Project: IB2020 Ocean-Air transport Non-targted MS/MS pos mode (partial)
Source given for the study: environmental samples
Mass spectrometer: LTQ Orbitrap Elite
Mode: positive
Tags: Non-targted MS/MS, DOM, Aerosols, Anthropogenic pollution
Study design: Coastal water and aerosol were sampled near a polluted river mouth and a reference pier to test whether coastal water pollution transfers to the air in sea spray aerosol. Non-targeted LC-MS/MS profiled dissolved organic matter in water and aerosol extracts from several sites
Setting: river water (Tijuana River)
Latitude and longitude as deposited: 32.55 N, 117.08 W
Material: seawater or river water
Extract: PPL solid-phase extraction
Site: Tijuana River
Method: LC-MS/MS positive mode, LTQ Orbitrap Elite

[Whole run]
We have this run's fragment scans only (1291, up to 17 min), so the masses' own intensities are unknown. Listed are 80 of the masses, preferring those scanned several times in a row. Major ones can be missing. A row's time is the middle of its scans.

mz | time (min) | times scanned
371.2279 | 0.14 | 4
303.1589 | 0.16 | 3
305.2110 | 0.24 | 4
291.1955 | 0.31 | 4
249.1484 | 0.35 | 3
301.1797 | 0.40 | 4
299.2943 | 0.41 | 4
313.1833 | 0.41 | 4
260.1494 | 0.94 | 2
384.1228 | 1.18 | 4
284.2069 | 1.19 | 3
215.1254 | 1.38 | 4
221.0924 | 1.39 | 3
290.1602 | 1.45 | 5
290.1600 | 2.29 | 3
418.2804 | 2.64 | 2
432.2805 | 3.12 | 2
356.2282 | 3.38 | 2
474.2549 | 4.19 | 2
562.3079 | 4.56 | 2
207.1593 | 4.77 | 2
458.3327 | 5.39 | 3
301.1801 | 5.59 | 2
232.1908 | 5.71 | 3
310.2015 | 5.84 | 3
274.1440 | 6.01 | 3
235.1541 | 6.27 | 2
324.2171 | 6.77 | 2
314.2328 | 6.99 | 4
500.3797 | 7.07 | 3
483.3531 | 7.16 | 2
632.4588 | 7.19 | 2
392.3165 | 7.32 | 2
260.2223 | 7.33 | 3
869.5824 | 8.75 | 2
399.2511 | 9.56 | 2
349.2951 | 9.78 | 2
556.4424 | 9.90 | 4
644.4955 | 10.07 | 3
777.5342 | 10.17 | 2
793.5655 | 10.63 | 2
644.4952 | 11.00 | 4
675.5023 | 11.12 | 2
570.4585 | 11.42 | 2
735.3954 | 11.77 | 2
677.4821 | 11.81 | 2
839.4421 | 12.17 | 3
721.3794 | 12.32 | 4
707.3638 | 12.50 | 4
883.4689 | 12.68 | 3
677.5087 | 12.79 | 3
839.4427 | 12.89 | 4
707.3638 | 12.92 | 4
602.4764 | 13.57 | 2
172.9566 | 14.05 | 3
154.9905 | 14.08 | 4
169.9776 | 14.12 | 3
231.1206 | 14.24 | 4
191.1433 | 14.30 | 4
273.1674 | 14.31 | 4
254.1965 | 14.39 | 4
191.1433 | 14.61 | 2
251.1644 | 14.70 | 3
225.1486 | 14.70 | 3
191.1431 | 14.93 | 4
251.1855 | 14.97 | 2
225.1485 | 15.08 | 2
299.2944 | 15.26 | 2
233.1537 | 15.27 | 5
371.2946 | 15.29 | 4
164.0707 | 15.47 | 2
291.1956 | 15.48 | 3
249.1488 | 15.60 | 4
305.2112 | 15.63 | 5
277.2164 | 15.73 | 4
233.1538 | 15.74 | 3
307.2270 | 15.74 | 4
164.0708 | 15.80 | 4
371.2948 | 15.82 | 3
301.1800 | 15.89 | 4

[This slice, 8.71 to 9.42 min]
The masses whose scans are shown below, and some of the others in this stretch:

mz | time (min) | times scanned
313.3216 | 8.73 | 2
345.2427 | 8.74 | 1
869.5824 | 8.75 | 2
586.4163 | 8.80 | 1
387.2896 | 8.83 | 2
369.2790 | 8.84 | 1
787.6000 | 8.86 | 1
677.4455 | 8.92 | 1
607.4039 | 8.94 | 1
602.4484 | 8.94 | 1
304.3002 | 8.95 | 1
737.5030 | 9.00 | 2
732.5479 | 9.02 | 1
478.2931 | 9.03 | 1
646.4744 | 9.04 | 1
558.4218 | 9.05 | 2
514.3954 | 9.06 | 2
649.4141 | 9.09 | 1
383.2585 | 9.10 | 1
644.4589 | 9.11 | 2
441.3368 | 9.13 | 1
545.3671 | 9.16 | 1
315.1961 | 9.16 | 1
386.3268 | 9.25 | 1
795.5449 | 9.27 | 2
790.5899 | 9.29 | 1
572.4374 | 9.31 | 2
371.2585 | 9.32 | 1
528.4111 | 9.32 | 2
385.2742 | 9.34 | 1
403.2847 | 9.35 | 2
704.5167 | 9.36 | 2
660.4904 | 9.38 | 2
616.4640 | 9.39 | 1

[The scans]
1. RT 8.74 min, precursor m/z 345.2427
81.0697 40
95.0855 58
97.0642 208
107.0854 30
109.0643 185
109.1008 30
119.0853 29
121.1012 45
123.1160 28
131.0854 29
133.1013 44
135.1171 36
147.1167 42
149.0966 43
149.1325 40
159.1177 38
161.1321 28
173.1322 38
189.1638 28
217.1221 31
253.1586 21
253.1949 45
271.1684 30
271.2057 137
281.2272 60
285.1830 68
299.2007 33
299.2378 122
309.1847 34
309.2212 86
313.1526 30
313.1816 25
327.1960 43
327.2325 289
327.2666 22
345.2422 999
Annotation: Ion formula C22H33O3+; adduct and structure open. Estimated probability 1.00. Likely class: Steroids and steroid derivatives.
Peaks: 345.2422 C22H33O3+ (precursor); 309.2212 C22H29O+ (2 H2O lost); 285.1830 C19H25O2+ (C3H8O lost); 271.2057 C19H27O+ (C3H6O2 lost); 271.1684 C18H23O2+ (C4H10O lost); 253.1949 C19H25+ (C3H8O3 lost); 217.1221 C14H17O2+; 189.1638 C14H21+; 173.1322 C13H17+; 161.1321 C12H17+; 149.1325 C11H17+; 147.1167 C11H15+; 135.1171 C10H15+; 133.1013 C10H13+; 131.0854 C10H11+; 123.1160 C9H15+; 121.1012 C9H13+; 119.0853 C9H11+; 109.1008 C8H13+; 109.0643 C7H9O+; 107.0854 C8H11+; 97.0642 C6H9O+; 95.0855 C7H11+; 81.0697 C6H9+

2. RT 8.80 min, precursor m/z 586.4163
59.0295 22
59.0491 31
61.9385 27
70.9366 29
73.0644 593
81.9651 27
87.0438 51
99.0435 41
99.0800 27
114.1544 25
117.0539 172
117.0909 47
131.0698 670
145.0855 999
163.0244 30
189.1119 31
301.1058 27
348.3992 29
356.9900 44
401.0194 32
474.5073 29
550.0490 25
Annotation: Likely formula C28H56O11 ([M+NH4]+, ion C28H60NO11+). Estimated probability 0.96.
Ranked candidates for C28H56O11 [M+NH4]+: CCCCCCCOCCOCCOCCOCCOCCOCCOCCOCCOCCC(=O)OCC 30%; other 70%
Peaks: 145.0855 C7H13O3+; 131.0698 C6H11O3+; 117.0909 C6H13O2+; 117.0539 C5H9O3+; 99.0435 C5H7O2+; 87.0438 C4H7O2+; 73.0644 C4H9O+

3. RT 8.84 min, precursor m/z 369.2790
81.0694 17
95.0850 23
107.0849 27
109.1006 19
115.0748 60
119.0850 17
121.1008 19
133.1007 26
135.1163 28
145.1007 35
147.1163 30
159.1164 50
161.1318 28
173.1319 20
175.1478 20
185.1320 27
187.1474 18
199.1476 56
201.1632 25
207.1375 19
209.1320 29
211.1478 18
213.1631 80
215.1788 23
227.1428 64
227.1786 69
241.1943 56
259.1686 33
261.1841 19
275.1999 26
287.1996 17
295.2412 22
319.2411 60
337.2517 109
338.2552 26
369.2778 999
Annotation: Ion formula C25H37O2+; adduct and structure open. Estimated probability 1.00. Likely class: Steroids and steroid derivatives.
Peaks: 369.2778 C25H37O2+ (precursor); 337.2517 C24H33O+ (CH4O lost); 319.2411 C24H31+; 295.2412 C22H31+ (C3H6O2 lost); 287.1996 C19H27O2+ (C6H10 lost); 275.1999 C18H27O2+ (C7H10 lost); 261.1841 C17H25O2+; 259.1686 C17H23O2+; 241.1943 C18H25+; 227.1786 C17H23+; 227.1428 C16H19O+; 215.1788 C16H23+; 213.1631 C16H21+; 211.1478 C16H19+; 209.1320 C16H17+; 207.1375 C13H19O2+; 201.1632 C15H21+; 199.1476 C15H19+; 187.1474 C14H19+; 185.1320 C14H17+; 175.1478 C13H19+; 173.1319 C13H17+; 161.1318 C12H17+; 159.1164 C12H15+; 147.1163 C11H15+; 145.1007 C11H13+; 135.1163 C10H15+; 133.1007 C10H13+; 121.1008 C9H13+; 119.0850 C9H11+; 115.0748 C6H11O2+; 109.1006 C8H13+; 107.0849 C8H11+; 95.0850 C7H11+; 81.0694 C6H9+

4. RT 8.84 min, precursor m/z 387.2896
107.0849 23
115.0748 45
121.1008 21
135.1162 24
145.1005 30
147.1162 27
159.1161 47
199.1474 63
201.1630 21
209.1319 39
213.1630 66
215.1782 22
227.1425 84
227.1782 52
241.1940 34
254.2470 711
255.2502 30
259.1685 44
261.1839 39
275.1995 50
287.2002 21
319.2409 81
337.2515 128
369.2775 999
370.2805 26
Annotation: [M+H-2H2O]+ of C25H42O5; probably Cholic Acid, Methyl Ester, COC(=O)CCC(C)C1CCC2C3C(O)CC4CC(O)CCC4(C)C3CC(O)C12C or a near isomer. Estimated probability 0.81. Likely class: Steroids and steroid derivatives.
Ranked candidates for C25H42O5 [M+H-2H2O]+: Cholic Acid, Methyl Ester, COC(=O)CCC(C)C1CCC2C3C(O)CC4CC(O)CCC4(C)C3CC(O)C12C 35%; other 65%
Peaks: 369.2775 C25H37O2+ (H2O lost); 337.2515 C24H33O+; 319.2409 C24H31+; 275.1995 C18H27O2+; 259.1685 C17H23O2+; 227.1782 C17H23+; 227.1425 C16H19O+; 213.1630 C16H21+; 199.1474 C15H19+; 159.1161 C12H15+; 115.0748 C6H11O2+

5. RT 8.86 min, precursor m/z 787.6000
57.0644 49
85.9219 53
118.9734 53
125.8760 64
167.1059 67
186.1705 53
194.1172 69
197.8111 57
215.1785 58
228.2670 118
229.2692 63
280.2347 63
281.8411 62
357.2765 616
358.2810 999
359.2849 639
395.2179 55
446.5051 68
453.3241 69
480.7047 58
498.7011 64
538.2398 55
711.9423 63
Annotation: Ion formula probably C48H81O8+. What was isolated is the M+2 isotope of that ion.

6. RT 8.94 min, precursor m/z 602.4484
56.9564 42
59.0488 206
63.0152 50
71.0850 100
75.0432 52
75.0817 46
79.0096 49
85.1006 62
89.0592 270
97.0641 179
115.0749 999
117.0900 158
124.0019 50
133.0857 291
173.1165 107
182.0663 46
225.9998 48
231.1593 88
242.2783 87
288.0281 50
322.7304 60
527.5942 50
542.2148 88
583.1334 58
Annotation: Likely formula C29H60O11 ([M+NH4]+, ion C29H64NO11+). Estimated probability 0.94. Likely class: Organooxygen compounds.
Peaks: 231.1593 C12H23O4+; 173.1165 C9H17O3+; 133.0857 C6H13O3+; 117.0900 C6H13O2+; 115.0749 C6H11O2+; 97.0641 C6H9O+; 89.0592 C4H9O2+; 85.1006 C6H13+; 75.0432 C3H7O2+; 71.0850 C5H11+; 59.0488 C3H7O+

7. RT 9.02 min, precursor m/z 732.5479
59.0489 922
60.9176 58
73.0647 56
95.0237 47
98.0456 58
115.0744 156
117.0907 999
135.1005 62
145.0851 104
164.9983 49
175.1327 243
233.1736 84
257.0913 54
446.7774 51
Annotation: Best structure, with high confidence: PPG (12), CC(O)COC(C)COC(C)COC(C)COC(C)COC(C)COC(C)COC(C)COC(C)COC(C)COC(C)COC(C)CO (C36H74O13, [M+NH4]+). Estimated probability 0.92. Likely class: Organooxygen compounds.
Ranked candidates for C36H74O13 [M+NH4]+: PPG (12), CC(O)COC(C)COC(C)COC(C)COC(C)COC(C)COC(C)COC(C)COC(C)COC(C)COC(C)COC(C)CO 92%; other 8%
Peaks: 233.1736 C12H25O4+; 175.1327 C9H19O3+; 145.0851 C7H13O3+; 135.1005 C6H15O3+; 117.0907 C6H13O2+; 115.0744 C6H11O2+; 73.0647 C4H9O+; 59.0489 C3H7O+

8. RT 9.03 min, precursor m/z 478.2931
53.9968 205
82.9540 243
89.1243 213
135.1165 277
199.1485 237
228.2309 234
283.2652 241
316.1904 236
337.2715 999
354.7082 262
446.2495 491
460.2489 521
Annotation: [M+H]+ of LPE 18:2, C23H44NO7P (rule-based lipid annotation).
Peaks: 228.2309 C14H30NO+; 135.1165 C10H15+; 53.9968 C2NO+

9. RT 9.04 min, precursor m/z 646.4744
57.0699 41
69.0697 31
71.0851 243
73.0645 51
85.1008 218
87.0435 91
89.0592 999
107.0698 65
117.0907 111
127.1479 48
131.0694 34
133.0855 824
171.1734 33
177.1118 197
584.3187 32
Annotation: Likely formula C31H64O12 ([M+NH4]+, ion C31H68NO12+). Estimated probability 0.99. Likely class: Organooxygen compounds.
Ranked candidates for C31H64O12 [M+NH4]+: CCCCCCCCCOCCOCCOCCOCCOCCOCCOCCOCCOCCOCCOCCO 45%; other 55%
Peaks: 177.1118 C8H17O4+; 133.0855 C6H13O3+; 127.1479 C9H19+; 117.0907 C6H13O2+; 107.0698 C4H11O3+; 89.0592 C4H9O2+; 87.0435 C4H7O2+; 85.1008 C6H13+; 73.0645 C4H9O+; 71.0851 C5H11+; 57.0699 C4H9+

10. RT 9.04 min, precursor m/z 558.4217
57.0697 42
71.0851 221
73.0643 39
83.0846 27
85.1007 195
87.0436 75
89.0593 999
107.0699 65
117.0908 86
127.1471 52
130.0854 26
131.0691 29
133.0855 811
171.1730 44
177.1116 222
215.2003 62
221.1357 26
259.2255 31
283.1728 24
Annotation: [M+NH4]+ of C27H56O10; best candidate, uncertain: CCCCCCCCCOCCOCCOCCOCCOCCOCCOCCOCCOCCO. Estimated probability 0.54. Likely class: Organooxygen compounds.
Ranked candidates for C27H56O10 [M+NH4]+: CCCCCCCCCOCCOCCOCCOCCOCCOCCOCCOCCOCCO 54%; other 46%
Peaks: 215.2003 C13H27O2+; 177.1116 C8H17O4+; 171.1730 C11H23O+; 133.0855 C6H13O3+; 127.1471 C9H19+; 117.0908 C6H13O2+; 107.0699 C4H11O3+; 89.0593 C4H9O2+; 87.0436 C4H7O2+; 85.1007 C6H13+; 71.0851 C5H11+; 57.0697 C4H9+

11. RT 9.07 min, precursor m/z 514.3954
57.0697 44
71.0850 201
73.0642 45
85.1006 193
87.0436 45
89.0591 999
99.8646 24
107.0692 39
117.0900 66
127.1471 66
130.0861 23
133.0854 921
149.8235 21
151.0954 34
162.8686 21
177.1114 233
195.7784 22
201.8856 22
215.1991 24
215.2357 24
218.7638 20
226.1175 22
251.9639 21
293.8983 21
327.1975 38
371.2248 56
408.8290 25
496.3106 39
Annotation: Likely formula C25H52O9 ([M+NH4]+, ion C25H56NO9+). Estimated probability 0.94. Likely class: Organooxygen compounds.
Ranked candidates for C25H52O9 [M+NH4]+: CCCCCCCCCOCCOCCOCCOCCOCCOCCOCCOCCO 46%; CC(C)CCCCCCOCCOCCOCCOCCOCCOCCOCCOCCO (in silico) 3%; other 51%
Peaks: 177.1114 C8H17O4+; 133.0854 C6H13O3+; 127.1471 C9H19+; 117.0900 C6H13O2+; 89.0591 C4H9O2+; 87.0436 C4H7O2+; 85.1006 C6H13+; 73.0642 C4H9O+; 71.0850 C5H11+; 57.0697 C4H9+

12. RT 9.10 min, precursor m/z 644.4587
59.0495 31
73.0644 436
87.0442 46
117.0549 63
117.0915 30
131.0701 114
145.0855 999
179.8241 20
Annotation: Likely formula C31H62O12 ([M+NH4]+, ion C31H66NO12+). Estimated probability 0.72.
Peaks: 145.0855 C7H13O3+; 131.0701 C6H11O3+; 117.0549 C5H9O3+; 87.0442 C4H7O2+; 73.0644 C4H9O+

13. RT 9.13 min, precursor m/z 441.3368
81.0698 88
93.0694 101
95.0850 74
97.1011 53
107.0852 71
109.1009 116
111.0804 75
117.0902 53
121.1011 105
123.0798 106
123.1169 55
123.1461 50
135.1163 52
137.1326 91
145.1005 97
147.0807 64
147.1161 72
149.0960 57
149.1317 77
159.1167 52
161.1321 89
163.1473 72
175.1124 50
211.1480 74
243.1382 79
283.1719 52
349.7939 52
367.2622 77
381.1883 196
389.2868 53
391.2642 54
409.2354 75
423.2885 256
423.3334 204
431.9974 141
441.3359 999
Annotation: Ion formula probably C29H45O3+. Estimated probability 0.59.
Peaks: 441.3359 C29H45O3+ (precursor); 367.2622 C25H35O2+ (C4H10O lost); 211.1480 C16H19+; 163.1473 C12H19+; 161.1321 C12H17+; 159.1167 C12H15+; 149.1317 C11H17+; 149.0960 C10H13O+; 147.1161 C11H15+; 147.0807 C10H11O+; 145.1005 C11H13+; 137.1326 C10H17+; 135.1163 C10H15+; 123.1169 C9H15+; 123.0798 C8H11O+; 121.1011 C9H13+; 117.0902 C6H13O2+; 111.0804 C7H11O+; 109.1009 C8H13+; 107.0852 C8H11+; 97.1011 C7H13+; 95.0850 C7H11+; 93.0694 C7H9+; 81.0698 C6H9+

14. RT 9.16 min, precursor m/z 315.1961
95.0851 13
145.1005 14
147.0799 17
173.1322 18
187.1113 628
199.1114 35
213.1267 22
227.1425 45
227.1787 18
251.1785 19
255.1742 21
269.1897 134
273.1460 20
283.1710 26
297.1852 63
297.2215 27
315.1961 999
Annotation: C20H26O3, [M+H]+: 1,4a-dimethyl-9-oxo-7-propan-2-yl-3,4,10,10a-tetrahydro-2H-phenanthrene-1-carboxylic acid or an isomer (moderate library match). CC(C)c1ccc2c(c1)C(=O)CC1C(C)(C(=O)O)CCCC21C.
Peaks: 315.1961 C20H27O3+ (precursor); 269.1897 C19H25O+ (CH2O2 lost); 251.1785 C19H23+ (CH2O2 + H2O lost); 227.1787 C17H23+ (C3H4O3 lost); 227.1425 C16H19O+ (C4H8O2 lost); 213.1267 C15H17O+; 199.1114 C14H15O+; 187.1113 C13H15O+; 173.1322 C13H17+; 147.0799 C10H11O+

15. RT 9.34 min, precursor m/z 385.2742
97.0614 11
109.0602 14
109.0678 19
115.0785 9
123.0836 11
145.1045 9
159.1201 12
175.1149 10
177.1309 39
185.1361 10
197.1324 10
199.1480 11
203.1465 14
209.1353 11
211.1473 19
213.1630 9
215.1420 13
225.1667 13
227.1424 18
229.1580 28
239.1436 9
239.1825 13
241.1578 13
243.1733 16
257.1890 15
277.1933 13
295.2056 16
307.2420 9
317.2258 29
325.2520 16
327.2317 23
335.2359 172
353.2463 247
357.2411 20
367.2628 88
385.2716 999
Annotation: Ion formula C25H37O3+; adduct and structure open. Estimated probability 0.99. Likely class: Steroids and steroid derivatives.
Peaks: 385.2716 C25H37O3+ (precursor); 367.2628 C25H35O2+ (H2O lost); 357.2411 C23H33O3+ (C2H4 lost); 353.2463 C24H33O2+ (CH4O lost); 335.2359 C24H31O+; 327.2317 C22H31O2+ (C3H6O lost); 325.2520 C23H33O+ (C2H4O2 lost); 317.2258 C24H29+; 295.2056 C21H27O+ (C4H10O2 lost); 257.1890 C18H25O+; 243.1733 C17H23O+; 241.1578 C17H21O+; 229.1580 C16H21O+; 227.1424 C16H19O+; 215.1420 C15H19O+; 211.1473 C16H19+; 199.1480 C15H19+; 197.1324 C15H17+

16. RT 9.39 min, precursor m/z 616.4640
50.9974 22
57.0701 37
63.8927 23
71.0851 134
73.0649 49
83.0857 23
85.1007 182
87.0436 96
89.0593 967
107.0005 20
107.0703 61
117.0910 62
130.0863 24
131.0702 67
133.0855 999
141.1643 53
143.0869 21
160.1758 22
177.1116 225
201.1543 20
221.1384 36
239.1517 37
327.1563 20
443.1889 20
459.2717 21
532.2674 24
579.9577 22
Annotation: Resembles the [M+NH4]+ spectrum of Polidocanol (CCCCCCCCCCCCOCCOCCOCCOCCOCCOCCOCCOCCOCCO, m/z 600.4681); the precursor differs by +O. 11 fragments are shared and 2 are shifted. Ion C30H66NO11+, neutral C30H62O11. Treat the relationship as a lead only.
Peaks: 221.1384 C10H21O5+; 177.1116 C8H17O4+; 133.0855 C6H13O3+; 131.0702 C6H11O3+; 117.0910 C6H13O2+; 107.0703 C4H11O3+; 89.0593 C4H9O2+; 87.0436 C4H7O2+; 85.1007 C6H13+; 83.0857 C6H11+; 73.0649 C4H9O+; 71.0851 C5H11+; 57.0701 C4H9+

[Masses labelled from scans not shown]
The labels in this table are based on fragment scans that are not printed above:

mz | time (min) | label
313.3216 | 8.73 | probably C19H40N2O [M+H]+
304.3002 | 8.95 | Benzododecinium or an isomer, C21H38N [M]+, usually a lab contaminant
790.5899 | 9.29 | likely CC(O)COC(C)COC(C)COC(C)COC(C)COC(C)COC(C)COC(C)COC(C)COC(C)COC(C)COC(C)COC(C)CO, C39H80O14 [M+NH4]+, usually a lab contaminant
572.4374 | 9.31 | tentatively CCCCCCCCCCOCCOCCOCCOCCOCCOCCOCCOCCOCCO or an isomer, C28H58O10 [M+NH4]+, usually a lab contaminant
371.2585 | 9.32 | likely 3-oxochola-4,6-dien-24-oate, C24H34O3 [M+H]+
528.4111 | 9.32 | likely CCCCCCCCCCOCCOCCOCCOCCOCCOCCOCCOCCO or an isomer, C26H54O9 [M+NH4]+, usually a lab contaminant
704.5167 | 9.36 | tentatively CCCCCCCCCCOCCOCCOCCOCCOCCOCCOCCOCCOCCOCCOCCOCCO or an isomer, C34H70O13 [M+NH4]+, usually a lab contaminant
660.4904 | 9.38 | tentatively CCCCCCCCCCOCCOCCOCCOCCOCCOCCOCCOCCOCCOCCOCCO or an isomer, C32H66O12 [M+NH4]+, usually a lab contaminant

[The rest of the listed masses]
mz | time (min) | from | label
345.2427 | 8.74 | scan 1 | C22H33O3+
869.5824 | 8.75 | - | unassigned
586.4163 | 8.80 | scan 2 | probably C28H56O11 [M+NH4]+
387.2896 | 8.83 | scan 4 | likely Cholic Acid, Methyl Ester or an isomer, C25H42O5 [M+H-2H2O]+
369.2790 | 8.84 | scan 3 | C25H37O2+
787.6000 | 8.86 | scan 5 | perhaps an isotope peak of C48H81O8+
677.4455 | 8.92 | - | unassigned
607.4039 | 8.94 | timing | probably [M+Na]+ of the molecule that gives 602.4484 (C29H60O11)
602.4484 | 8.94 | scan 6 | probably C29H60O11 [M+NH4]+
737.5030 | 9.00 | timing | probably [M+Na]+ of the molecule that gives 732.5479 (PPG (12)), usually a lab contaminant
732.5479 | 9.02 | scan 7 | PPG (12), C36H74O13 [M+NH4]+, usually a lab contaminant
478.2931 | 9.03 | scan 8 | LPE 18:2, C23H44NO7P [M+H]+
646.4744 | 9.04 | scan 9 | probably C31H64O12 [M+NH4]+
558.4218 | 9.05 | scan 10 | tentatively CCCCCCCCCOCCOCCOCCOCCOCCOCCOCCOCCOCCO, C27H56O10 [M+NH4]+, usually a lab contaminant
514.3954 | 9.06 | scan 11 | probably C25H52O9 [M+NH4]+
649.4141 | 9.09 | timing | probably [M+Na]+ of the molecule that gives 644.4589 (C31H62O12)
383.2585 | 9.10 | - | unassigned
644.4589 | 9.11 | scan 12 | probably C31H62O12 [M+NH4]+
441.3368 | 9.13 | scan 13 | tentatively C29H45O3+
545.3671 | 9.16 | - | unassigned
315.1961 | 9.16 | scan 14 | tentatively 1,4a-dimethyl-9-oxo-7-propan-2-yl-3,4,10,10a-tetrahydro-2H-phenanthrene-1-carboxylic acid or an isomer, C20H26O3 [M+H]+
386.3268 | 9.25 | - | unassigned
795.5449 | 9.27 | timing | probably [M+Na]+ of the molecule that gives 790.5899 (C39H80O14), usually a lab contaminant
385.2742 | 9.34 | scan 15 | C25H37O3+
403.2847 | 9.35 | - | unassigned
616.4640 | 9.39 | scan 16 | probably C30H62O11 [M+NH4]+, in a PEG-type series, so probably a contaminant

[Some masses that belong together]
- At 8.94 min, 2 masses probably come from one molecule, C29H60O11: 602.4484 [M+NH4]+ and 607.4039 [M+Na]+.
- At 9.02 min, 2 masses probably come from one molecule, PPG (12) (C36H74O13), usually a lab contaminant: 732.5479 [M+NH4]+ and 737.5030 [M+Na]+.
- At 9.11 min, 2 masses probably come from one molecule, C31H62O12: 644.4589 [M+NH4]+ and 649.4141 [M+Na]+.
- At 9.29 min, 2 masses probably come from one molecule, likely CC(O)COC(C)COC(C)COC(C)COC(C)COC(C)COC(C)COC(C)COC(C)COC(C)COC(C)COC(C)COC(C)CO (C39H80O14), usually a lab contaminant: 790.5899 [M+NH4]+ and 795.5449 [M+Na]+.